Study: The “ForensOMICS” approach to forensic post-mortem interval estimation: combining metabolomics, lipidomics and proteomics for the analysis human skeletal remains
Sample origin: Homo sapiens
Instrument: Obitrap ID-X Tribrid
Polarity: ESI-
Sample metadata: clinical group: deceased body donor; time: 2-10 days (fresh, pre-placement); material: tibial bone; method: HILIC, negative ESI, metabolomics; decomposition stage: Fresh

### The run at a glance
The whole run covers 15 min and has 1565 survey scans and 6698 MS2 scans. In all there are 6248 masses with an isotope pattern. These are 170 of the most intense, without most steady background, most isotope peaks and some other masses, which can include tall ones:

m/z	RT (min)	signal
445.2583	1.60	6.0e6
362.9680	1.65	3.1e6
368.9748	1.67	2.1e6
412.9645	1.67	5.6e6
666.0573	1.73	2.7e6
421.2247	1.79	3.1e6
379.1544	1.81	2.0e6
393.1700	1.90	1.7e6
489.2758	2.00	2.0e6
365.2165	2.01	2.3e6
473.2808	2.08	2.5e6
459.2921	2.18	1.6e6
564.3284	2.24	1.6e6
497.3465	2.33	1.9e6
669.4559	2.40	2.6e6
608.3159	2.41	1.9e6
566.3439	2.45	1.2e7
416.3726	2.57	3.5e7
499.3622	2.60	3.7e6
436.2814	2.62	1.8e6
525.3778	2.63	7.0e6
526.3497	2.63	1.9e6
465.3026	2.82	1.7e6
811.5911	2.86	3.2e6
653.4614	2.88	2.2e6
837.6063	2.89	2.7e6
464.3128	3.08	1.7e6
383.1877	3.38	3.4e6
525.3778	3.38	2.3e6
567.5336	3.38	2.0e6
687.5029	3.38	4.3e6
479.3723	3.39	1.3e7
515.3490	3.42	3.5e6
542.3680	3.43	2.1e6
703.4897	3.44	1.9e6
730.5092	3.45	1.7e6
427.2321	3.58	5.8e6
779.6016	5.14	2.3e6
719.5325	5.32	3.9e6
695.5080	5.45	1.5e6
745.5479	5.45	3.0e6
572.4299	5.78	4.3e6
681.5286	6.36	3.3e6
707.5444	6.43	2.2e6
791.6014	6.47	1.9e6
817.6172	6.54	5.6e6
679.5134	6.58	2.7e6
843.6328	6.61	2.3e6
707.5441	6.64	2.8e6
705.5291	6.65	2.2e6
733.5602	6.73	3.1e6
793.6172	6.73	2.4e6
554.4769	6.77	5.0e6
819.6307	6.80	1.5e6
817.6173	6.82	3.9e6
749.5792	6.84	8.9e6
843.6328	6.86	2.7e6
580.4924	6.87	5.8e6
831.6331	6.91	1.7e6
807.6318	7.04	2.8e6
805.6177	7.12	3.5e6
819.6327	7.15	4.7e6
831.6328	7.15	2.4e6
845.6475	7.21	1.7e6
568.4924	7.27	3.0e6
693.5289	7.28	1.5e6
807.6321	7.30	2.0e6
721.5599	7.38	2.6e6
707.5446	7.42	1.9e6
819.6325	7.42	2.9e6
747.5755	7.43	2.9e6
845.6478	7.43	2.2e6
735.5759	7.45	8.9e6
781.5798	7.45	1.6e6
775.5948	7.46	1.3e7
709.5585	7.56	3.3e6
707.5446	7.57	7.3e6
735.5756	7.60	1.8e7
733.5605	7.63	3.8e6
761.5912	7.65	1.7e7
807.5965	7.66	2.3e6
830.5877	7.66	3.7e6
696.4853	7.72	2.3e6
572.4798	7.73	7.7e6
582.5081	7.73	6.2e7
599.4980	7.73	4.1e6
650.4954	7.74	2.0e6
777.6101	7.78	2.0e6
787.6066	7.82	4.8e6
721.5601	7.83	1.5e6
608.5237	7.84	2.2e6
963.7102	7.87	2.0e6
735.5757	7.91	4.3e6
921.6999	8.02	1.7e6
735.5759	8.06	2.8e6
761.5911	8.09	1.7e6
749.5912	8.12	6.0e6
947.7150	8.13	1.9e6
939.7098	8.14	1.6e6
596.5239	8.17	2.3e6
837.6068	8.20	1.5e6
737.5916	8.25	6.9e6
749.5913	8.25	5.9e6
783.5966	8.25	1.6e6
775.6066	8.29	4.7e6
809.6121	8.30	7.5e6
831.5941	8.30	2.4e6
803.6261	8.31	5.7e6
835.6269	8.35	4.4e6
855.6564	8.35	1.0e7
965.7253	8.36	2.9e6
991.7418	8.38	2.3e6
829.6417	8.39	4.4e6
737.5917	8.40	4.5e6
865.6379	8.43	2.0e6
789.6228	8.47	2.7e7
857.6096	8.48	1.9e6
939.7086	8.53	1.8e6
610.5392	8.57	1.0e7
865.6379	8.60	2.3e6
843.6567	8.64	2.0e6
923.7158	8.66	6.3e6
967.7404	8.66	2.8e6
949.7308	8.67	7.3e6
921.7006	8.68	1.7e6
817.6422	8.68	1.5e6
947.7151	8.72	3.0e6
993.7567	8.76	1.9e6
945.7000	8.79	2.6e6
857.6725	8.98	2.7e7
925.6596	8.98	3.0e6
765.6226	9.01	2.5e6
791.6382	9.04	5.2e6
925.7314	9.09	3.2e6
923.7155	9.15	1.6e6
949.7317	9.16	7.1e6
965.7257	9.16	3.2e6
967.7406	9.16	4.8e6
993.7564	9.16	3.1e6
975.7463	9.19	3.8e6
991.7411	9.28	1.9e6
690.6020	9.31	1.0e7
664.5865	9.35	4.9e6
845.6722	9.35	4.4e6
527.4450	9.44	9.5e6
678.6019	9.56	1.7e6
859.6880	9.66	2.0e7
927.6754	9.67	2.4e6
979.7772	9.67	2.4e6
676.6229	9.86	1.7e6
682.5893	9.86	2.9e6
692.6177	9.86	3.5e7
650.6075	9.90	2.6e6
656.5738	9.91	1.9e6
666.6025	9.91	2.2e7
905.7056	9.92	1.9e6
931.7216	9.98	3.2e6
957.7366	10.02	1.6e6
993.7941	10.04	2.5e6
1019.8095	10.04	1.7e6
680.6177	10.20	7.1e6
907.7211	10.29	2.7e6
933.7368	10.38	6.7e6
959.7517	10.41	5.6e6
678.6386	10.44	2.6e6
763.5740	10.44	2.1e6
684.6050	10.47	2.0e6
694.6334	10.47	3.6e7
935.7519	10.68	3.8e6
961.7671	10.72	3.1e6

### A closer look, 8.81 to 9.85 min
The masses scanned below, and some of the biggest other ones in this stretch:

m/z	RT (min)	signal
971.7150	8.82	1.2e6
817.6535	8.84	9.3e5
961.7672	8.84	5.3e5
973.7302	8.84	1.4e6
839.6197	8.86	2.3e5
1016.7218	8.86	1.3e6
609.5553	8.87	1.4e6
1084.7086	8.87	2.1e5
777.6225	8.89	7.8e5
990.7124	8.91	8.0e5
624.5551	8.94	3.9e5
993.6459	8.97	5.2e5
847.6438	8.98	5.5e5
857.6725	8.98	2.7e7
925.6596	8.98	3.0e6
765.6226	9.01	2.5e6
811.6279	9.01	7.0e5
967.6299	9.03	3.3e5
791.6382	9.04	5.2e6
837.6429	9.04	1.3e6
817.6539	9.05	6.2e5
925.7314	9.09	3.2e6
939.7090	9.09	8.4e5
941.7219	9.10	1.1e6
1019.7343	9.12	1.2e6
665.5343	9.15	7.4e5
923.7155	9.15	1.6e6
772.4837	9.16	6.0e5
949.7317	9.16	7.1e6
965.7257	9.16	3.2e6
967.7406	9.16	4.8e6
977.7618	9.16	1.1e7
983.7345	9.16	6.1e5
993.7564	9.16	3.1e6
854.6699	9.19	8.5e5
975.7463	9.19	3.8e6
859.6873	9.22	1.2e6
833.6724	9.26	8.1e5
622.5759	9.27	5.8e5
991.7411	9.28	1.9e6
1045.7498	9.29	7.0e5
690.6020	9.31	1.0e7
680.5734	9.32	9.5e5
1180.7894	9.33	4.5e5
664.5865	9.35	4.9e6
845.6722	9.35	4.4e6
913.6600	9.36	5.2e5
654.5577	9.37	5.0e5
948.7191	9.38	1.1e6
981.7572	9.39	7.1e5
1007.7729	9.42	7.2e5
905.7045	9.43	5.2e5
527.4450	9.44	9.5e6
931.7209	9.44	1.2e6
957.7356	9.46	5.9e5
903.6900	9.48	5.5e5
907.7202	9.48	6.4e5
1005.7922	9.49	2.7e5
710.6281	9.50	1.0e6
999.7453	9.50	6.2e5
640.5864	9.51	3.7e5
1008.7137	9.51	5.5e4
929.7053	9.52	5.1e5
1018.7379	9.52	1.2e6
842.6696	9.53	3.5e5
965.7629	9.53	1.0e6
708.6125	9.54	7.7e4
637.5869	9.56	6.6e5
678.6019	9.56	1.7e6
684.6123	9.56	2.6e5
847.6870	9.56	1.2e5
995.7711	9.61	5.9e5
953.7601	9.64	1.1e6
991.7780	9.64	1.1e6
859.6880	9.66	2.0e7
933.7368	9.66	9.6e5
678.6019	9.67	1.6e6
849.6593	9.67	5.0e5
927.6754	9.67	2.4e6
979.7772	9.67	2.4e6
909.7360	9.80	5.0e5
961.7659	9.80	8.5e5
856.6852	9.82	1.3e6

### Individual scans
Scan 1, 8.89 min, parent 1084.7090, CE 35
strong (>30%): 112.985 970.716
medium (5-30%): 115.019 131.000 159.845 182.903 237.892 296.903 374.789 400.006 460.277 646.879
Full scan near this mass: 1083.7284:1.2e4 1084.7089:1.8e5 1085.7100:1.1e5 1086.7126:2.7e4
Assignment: Ion formula C56H103NNaO17-; adduct and structure open. This ion alone may not settle the call.
Peak formulas, by exact mass:
- m/z 970.716 C54H100NO13-
- m/z 460.277 C25H41NaO6-•
- m/z 112.985 C2H2NaO4-

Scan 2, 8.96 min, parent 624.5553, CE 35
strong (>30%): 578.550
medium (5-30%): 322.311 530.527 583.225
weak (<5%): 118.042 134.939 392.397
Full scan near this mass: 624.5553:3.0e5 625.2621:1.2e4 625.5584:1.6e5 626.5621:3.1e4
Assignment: Ion formula C38H74NO5-; adduct and structure open. Class: Sphingolipids.
Peak formulas, by exact mass:
- m/z 578.550 C37H72NO3- (loss of CH2O2)
- m/z 530.527 C36H68NO- (loss of C2H6O4)
- m/z 322.311 C21H40NO-

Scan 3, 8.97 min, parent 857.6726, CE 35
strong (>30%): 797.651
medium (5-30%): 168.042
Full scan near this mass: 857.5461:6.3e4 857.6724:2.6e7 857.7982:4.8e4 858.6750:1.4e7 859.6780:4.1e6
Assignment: Lipid SM 42:2;O2 (C47H93N2O6P, [M+HCOO]-); chains and positions are not fixed.
Peak formulas, by exact mass:
- m/z 797.651 C46H90N2O6P- (loss of C2H4O2)
- m/z 168.042 C4H11NO4P-

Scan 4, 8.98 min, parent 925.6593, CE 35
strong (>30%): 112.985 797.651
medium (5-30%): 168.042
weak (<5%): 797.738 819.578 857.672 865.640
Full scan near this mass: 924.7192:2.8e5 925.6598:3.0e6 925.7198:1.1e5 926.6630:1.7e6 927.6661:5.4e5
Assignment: Appears at about the same time as scan 3, and together they fit one molecule, C47H93N2O6P, as [M+HCOO]- there and [M+HCOO+HCOONa]- here. So this ion is probably C49H95N2NaO10P-.
Peak formulas, by exact mass:
- m/z 857.672 C48H94N2O8P- (loss of CHNaO2)
- m/z 797.651 C46H90N2O6P-
- m/z 112.985 C2H2NaO4-

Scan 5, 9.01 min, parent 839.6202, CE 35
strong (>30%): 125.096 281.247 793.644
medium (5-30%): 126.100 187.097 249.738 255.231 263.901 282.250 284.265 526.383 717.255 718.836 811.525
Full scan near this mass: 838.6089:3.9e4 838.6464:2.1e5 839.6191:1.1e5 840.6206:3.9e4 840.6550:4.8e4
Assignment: Best ion formula, uncertain: C45H89N2NaO8P-. This ion alone may not settle the call.

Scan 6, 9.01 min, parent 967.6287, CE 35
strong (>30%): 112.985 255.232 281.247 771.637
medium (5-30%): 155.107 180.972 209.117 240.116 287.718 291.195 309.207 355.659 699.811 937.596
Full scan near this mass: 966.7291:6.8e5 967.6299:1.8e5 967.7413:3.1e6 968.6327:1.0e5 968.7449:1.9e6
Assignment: No annotation. The spectrum may be mixed.

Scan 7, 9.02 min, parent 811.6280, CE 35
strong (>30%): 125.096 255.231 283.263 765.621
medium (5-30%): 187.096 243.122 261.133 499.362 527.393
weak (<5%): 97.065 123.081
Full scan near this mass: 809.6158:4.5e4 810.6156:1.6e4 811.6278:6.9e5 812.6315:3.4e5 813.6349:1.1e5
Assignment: Ion formula C47H87O10-; adduct and structure open. Class: Glycerolipids.
Peak formulas, by exact mass:
- m/z 765.621 C46H85O8- (loss of CH2O2)
- m/z 527.393 C30H55O7-
- m/z 499.362 C28H51O7-
- m/z 283.263 C18H35O2-
- m/z 261.133 C12H21O6-
- m/z 255.231 C16H31O2-
- m/z 243.122 C12H19O5-
- m/z 187.096 C9H15O4-
- m/z 125.096 C8H13O-

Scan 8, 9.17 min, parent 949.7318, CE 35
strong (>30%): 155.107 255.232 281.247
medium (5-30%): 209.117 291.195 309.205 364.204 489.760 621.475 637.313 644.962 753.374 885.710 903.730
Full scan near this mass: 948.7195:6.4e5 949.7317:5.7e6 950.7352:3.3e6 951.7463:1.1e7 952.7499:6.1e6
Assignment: Ion formula C56H101O11-; adduct and structure open. Class: Glycerolipids.
Peak formulas, by exact mass:
- m/z 309.205 C18H29O4-
- m/z 291.195 C18H27O3-
- m/z 281.247 C18H33O2-
- m/z 255.232 C16H31O2-
- m/z 209.117 C12H17O3-
- m/z 155.107 C9H15O2-

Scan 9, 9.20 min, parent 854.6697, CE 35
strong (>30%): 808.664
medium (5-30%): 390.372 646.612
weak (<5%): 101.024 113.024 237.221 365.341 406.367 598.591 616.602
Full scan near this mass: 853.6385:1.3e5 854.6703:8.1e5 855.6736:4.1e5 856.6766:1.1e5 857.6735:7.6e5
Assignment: Ion formula C49H92NO10-; adduct and structure open.
Peak formulas, by exact mass:
- m/z 808.664 C48H90NO8- (loss of CH2O2)
- m/z 646.612 C42H80NO3-
- m/z 390.372 C26H48NO-

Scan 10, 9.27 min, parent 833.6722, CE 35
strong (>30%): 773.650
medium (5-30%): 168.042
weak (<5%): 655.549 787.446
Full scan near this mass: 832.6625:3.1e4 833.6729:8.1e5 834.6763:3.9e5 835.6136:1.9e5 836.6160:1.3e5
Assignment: [M+HCOO]- of SM 40:0;O2, C45H93N2O6P (rule-based lipid annotation).
Peak formulas, by exact mass:
- m/z 773.650 C44H90N2O6P- (loss of C2H4O2)
- m/z 168.042 C4H11NO4P-

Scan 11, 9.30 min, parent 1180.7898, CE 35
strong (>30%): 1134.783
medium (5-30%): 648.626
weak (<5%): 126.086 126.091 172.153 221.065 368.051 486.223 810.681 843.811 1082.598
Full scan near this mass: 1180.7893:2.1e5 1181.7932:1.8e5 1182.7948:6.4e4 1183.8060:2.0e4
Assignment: Ion formula C61H114NO20-; adduct and structure open. Class: Sphingolipids.
Peak formulas, by exact mass:
- m/z 1134.783 C60H112NO18- (loss of CH2O2)
- m/z 221.065 C8H13O7-

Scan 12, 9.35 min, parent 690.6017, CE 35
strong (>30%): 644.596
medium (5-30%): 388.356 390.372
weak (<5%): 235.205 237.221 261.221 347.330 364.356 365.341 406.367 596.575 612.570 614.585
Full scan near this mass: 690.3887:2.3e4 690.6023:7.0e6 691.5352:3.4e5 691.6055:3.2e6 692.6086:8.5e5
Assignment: Ion formula C43H80NO5-; adduct and structure open.
Peak formulas, by exact mass:
- m/z 644.596 C42H78NO3- (loss of CH2O2)
- m/z 614.585 C41H76NO2- (loss of C2H4O3)
- m/z 390.372 C26H48NO-
- m/z 388.356 C26H46NO-

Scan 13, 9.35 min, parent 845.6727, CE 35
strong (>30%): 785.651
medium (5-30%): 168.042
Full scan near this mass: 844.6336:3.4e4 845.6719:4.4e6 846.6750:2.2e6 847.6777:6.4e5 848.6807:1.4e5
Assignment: Lipid SM 41:1;O2 (C46H93N2O6P, [M+HCOO]-); chains and positions are not fixed.
Peak formulas, by exact mass:
- m/z 785.651 C45H90N2O6P- (loss of C2H4O2)
- m/z 168.042 C4H11NO4P-

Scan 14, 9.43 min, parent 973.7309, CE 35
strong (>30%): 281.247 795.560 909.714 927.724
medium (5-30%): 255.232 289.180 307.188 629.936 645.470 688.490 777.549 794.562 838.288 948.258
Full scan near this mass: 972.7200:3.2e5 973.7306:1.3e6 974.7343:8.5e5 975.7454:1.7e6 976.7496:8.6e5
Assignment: Ion formula C58H101O11-; adduct and structure open.
Peak formulas, by exact mass:
- m/z 927.724 C57H99O9- (loss of CH2O2)
- m/z 909.714 C57H97O8- (loss of CH2O2 + H2O)
- m/z 795.560 C45H79O11-
- m/z 777.549 C45H77O10-
- m/z 645.470 C39H65O7-
- m/z 289.180 C18H25O3-
- m/z 281.247 C18H33O2-
- m/z 255.232 C16H31O2-

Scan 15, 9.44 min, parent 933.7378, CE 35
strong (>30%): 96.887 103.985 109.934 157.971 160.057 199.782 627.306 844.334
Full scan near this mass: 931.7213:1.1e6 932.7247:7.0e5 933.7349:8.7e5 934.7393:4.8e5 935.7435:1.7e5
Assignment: Best ion formula, uncertain: C56H101O10-. A better scan would help confirm this. Some main peaks are unassigned, so the spectrum may be mixed.

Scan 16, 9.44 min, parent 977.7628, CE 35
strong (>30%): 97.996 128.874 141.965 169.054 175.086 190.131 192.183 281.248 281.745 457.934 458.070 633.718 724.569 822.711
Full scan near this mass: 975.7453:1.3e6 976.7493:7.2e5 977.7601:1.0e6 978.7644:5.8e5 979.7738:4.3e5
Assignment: Best ion formula, uncertain: C58H105O11-. Some main peaks are unassigned, so the spectrum may be mixed.

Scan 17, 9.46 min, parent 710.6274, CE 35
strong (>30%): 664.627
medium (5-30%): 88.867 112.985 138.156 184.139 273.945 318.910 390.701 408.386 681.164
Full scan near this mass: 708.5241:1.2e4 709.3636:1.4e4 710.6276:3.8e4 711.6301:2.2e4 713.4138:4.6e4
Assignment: Ion formula C43H84NO6-; adduct and structure open.

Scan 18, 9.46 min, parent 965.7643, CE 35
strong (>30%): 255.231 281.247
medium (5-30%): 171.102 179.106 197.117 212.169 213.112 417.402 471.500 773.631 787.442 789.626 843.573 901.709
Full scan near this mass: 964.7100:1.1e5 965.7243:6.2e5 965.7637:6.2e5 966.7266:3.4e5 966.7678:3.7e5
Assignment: No annotation. The spectrum may be mixed.

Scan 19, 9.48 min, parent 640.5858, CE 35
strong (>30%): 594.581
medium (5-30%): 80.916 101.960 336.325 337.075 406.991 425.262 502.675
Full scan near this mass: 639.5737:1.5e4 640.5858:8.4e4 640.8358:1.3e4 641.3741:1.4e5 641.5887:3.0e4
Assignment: Best ion formula, uncertain: C39H78NO5-. Class: Sphingolipids.
Peak formulas, by exact mass:
- m/z 594.581 C38H76NO3- (loss of CH2O2)
- m/z 336.325 C22H42NO-

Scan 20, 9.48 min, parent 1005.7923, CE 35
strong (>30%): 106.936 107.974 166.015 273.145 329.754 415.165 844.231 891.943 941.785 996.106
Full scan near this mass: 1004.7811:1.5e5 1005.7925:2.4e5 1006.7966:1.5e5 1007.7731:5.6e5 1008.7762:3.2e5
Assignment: Best ion formula, uncertain: C67H105O6-. A better scan would help confirm this. Some main peaks are unassigned, so the spectrum may be mixed.

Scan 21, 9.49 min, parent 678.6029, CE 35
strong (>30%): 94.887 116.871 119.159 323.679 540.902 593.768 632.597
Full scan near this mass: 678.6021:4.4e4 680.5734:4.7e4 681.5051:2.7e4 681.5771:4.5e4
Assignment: Best ion formula, uncertain: C42H80NO5-. Some main peaks are unassigned, so the spectrum may be mixed.

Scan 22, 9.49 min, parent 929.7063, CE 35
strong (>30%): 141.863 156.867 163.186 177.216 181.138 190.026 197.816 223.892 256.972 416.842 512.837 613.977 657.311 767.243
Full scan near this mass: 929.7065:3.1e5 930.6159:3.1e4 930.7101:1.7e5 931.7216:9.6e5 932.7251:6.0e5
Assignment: Best ion formula, uncertain: C56H97O10-. This ion alone may not settle the call. Some main peaks are unassigned, so the spectrum may be mixed.

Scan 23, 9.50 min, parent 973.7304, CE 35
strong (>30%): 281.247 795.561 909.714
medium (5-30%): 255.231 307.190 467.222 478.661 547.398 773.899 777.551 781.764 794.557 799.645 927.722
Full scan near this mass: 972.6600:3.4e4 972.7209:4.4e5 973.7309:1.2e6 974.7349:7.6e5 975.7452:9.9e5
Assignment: Ion formula C58H101O11-; adduct and structure open.
Peak formulas, by exact mass:
- m/z 927.722 C57H99O9- (loss of CH2O2)
- m/z 909.714 C57H97O8- (loss of CH2O2 + H2O)
- m/z 547.398 C33H55O6-
- m/z 307.190 C18H27O4-
- m/z 281.247 C18H33O2-

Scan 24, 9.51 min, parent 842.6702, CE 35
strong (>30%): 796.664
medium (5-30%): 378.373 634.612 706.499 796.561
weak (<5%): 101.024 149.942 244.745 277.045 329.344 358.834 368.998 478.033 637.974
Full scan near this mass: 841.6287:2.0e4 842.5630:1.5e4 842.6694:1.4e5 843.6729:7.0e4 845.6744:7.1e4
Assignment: Ion formula C48H92NO10-; adduct and structure open. A better scan would help confirm this.
Peak formulas, by exact mass:
- m/z 796.664 C47H90NO8- (loss of CH2O2)
- m/z 634.612 C41H80NO3-
- m/z 378.373 C25H48NO-

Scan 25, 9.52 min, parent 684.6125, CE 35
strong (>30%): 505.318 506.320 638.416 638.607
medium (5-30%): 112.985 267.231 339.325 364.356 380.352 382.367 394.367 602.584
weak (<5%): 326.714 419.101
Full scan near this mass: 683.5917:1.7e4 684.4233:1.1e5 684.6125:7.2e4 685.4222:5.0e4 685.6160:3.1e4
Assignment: Ion formula C41H82NO6-; adduct and structure open. Some main peaks are unassigned, so the spectrum may be mixed. The spectrum may be mixed.

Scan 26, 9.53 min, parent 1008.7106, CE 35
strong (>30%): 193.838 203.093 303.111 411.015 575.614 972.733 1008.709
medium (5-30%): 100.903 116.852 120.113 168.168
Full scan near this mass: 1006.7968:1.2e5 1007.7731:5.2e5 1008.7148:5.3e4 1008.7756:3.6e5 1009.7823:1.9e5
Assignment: Mass differences fit HCl to 972.733. The spectrum may be mixed.

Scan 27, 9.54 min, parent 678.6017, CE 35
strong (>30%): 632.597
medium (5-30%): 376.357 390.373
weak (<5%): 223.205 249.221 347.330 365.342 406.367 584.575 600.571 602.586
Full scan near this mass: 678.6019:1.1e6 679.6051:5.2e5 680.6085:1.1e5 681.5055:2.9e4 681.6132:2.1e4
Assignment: Ion formula C42H80NO5-; adduct and structure open. Class: Sphingolipids.
Peak formulas, by exact mass:
- m/z 632.597 C41H78NO3- (loss of CH2O2)
- m/z 602.586 C40H76NO2- (loss of C2H4O3)
- m/z 390.373 C26H48NO-
- m/z 376.357 C25H46NO-
- m/z 347.330 C24H43O-
- m/z 223.205 C15H27O-

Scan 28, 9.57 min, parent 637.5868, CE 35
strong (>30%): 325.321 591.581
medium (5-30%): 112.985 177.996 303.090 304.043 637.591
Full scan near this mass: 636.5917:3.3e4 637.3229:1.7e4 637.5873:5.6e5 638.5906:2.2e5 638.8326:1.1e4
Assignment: Ion formula C39H77N2O4-; adduct and structure open.
Peak formulas, by exact mass:
- m/z 637.591 precursor
- m/z 591.581 C38H75N2O2- (loss of CH2O2)
- m/z 325.321 C20H41N2O-

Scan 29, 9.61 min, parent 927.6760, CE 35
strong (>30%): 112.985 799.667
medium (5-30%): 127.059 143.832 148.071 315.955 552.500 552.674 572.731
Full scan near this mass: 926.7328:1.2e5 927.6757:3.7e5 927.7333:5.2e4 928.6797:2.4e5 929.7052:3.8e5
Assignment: Ion formula C49H97N2NaO10P-; adduct and structure open. This ion alone may not settle the call.
Peak formulas, by exact mass:
- m/z 799.667 C46H92N2O6P-
- m/z 112.985 C2H2NaO4-

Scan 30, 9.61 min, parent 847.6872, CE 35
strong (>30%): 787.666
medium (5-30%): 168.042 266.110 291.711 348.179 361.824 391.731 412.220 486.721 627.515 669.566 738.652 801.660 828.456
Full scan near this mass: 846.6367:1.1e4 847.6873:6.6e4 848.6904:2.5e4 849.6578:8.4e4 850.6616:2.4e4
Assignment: sphingomyelin; SM 41:0;O2; C46H95N2O6P; [M+HCOO]-.
Peak formulas, by exact mass:
- m/z 787.666 C45H92N2O6P- (loss of C2H4O2)
- m/z 738.652 C45H89NO4P-
- m/z 669.566 C39H78N2O4P-
- m/z 348.179 C19H26NO5-
- m/z 168.042 C4H11NO4P-

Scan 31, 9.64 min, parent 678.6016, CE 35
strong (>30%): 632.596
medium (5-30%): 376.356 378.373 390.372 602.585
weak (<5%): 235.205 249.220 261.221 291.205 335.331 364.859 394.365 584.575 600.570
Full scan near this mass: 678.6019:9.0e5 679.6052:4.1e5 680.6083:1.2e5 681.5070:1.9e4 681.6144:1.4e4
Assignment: Ion formula C42H80NO5-; adduct and structure open.
Peak formulas, by exact mass:
- m/z 632.596 C41H78NO3- (loss of CH2O2)
- m/z 602.585 C40H76NO2- (loss of C2H4O3)
- m/z 600.570 C40H74NO2- (loss of C2H6O3)
- m/z 390.372 C26H48NO-
- m/z 378.373 C25H48NO-
- m/z 376.356 C25H46NO-
- m/z 335.331 C23H43O-
- m/z 249.220 C17H29O-
- m/z 235.205 C16H27O-

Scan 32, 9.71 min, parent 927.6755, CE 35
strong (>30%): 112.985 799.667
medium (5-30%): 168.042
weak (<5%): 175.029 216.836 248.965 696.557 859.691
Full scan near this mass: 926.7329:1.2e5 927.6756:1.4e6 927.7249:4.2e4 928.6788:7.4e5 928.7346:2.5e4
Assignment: Ion formula C49H97N2NaO10P-; adduct and structure open. This ion alone may not settle the call.
Peak formulas, by exact mass:
- m/z 799.667 C46H92N2O6P-
- m/z 112.985 C2H2NaO4-

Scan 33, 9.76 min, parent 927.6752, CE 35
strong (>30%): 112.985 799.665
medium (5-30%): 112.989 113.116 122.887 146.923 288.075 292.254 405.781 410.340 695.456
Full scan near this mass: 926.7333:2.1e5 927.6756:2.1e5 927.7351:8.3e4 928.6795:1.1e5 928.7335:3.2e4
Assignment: Ion formula C49H97N2NaO10P-; adduct and structure open. This ion alone may not settle the call.
Peak formulas, by exact mass:
- m/z 410.340 C28H44NO-
- m/z 112.985 C2H2NaO4-

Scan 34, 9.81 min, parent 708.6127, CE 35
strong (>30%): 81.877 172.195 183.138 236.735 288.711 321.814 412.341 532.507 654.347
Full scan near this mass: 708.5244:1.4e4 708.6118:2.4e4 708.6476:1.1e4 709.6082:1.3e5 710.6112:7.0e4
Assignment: Best ion formula, uncertain: C43H82NO6-. This ion alone may not settle the call. Some main peaks are unassigned, so the spectrum may be mixed. The spectrum may be mixed.

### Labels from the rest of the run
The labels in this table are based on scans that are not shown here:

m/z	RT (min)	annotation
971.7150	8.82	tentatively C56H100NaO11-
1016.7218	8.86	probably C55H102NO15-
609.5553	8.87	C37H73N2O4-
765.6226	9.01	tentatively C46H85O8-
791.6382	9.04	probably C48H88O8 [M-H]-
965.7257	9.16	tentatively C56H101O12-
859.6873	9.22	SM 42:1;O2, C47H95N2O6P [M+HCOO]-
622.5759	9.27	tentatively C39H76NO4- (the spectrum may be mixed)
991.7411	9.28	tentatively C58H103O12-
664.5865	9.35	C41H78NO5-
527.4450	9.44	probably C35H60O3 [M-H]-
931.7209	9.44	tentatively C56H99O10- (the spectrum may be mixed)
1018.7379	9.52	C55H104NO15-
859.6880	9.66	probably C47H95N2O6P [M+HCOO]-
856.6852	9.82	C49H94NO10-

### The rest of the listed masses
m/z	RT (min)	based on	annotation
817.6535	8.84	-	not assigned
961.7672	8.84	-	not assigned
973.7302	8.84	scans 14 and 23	C58H101O11-
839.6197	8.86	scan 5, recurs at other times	tentatively C45H89N2NaO8P- (perhaps background, or a peak's tail)
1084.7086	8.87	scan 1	probably C56H103NNaO17-
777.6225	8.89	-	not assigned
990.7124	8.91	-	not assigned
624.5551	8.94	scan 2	C38H74NO5-
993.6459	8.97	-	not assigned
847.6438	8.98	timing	probably [M+Cl]- of the molecule that gives 857.6725 (SM 42:2;O2)
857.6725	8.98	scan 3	SM 42:2;O2, C47H93N2O6P [M+HCOO]-
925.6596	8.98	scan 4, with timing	probably [M+HCOO+HCOONa]- of the molecule that gives 857.6725 (SM 42:2;O2)
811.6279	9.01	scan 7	C47H87O10-
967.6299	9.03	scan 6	not assigned
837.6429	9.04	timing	probably [M+HCOO]- of the molecule that gives 791.6382 (C48H88O8)
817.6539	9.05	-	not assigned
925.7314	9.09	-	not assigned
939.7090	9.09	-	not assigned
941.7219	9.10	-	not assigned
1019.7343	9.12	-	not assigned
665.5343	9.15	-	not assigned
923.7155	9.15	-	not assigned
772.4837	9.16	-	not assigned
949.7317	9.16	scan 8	C56H101O11-
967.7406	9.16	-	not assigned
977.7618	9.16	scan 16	tentatively C58H105O11- (the spectrum may be mixed)
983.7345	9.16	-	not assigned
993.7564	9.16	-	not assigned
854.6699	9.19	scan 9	C49H92NO10-
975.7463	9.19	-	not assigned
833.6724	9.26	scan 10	SM 40:0;O2, C45H93N2O6P [M+HCOO]-
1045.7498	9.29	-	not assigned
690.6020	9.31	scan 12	C43H80NO5-
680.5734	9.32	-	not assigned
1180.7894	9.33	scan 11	C61H114NO20-
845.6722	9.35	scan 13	SM 41:1;O2, C46H93N2O6P [M+HCOO]-
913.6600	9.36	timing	probably [M+HCOO+HCOONa]- of the molecule that gives 845.6722 (SM 41:1;O2)
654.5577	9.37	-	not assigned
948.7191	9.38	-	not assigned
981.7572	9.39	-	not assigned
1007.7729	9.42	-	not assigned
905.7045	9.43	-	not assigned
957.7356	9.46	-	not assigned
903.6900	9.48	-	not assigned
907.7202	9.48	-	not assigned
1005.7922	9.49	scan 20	tentatively C67H105O6- (the spectrum may be mixed)
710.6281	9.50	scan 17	probably C43H84NO6-
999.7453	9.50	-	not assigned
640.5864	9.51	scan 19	tentatively C39H78NO5-
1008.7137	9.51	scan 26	not assigned
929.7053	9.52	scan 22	tentatively C56H97O10- (the spectrum may be mixed)
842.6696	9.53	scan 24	probably C48H92NO10-
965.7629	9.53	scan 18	not assigned
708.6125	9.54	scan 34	tentatively C43H82NO6- (the spectrum may be mixed)
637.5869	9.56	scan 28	C39H77N2O4-
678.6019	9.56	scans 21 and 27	tentatively C42H80NO5- (the spectrum may be mixed)
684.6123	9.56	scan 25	probably C41H82NO6- (the spectrum may be mixed)
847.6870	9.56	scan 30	SM 41:0;O2, C46H95N2O6P [M+HCOO]-
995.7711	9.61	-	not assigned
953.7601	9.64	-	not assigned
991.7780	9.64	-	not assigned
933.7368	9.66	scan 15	tentatively C56H101O10- (the spectrum may be mixed)
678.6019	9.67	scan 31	C42H80NO5-
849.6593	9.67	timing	probably [M+Cl]- of the molecule that gives 859.6880 (C47H95N2O6P)
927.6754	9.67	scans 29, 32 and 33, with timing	probably [M+HCOO+HCOONa]- of the molecule that gives 859.6880 (C47H95N2O6P)
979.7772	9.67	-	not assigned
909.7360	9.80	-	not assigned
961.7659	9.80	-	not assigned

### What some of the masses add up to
- At 8.98 min, 3 masses probably come from one molecule, SM 42:2;O2 (C47H93N2O6P): 857.6725 [M+HCOO]-, 847.6438 [M+Cl]- and 925.6596 [M+HCOO+HCOONa]-.
- At 9.04 min, 2 masses probably come from one molecule, C48H88O8: 791.6382 [M-H]- and 837.6429 [M+HCOO]-.
- At 9.35 min, 2 masses probably come from one molecule, SM 41:1;O2 (C46H93N2O6P): 845.6722 [M+HCOO]- and 913.6600 [M+HCOO+HCOONa]-.
- At 9.66 min, 3 masses probably come from one molecule, C47H95N2O6P: 859.6880 [M+HCOO]-, 849.6593 [M+Cl]- and 927.6754 [M+HCOO+HCOONa]-.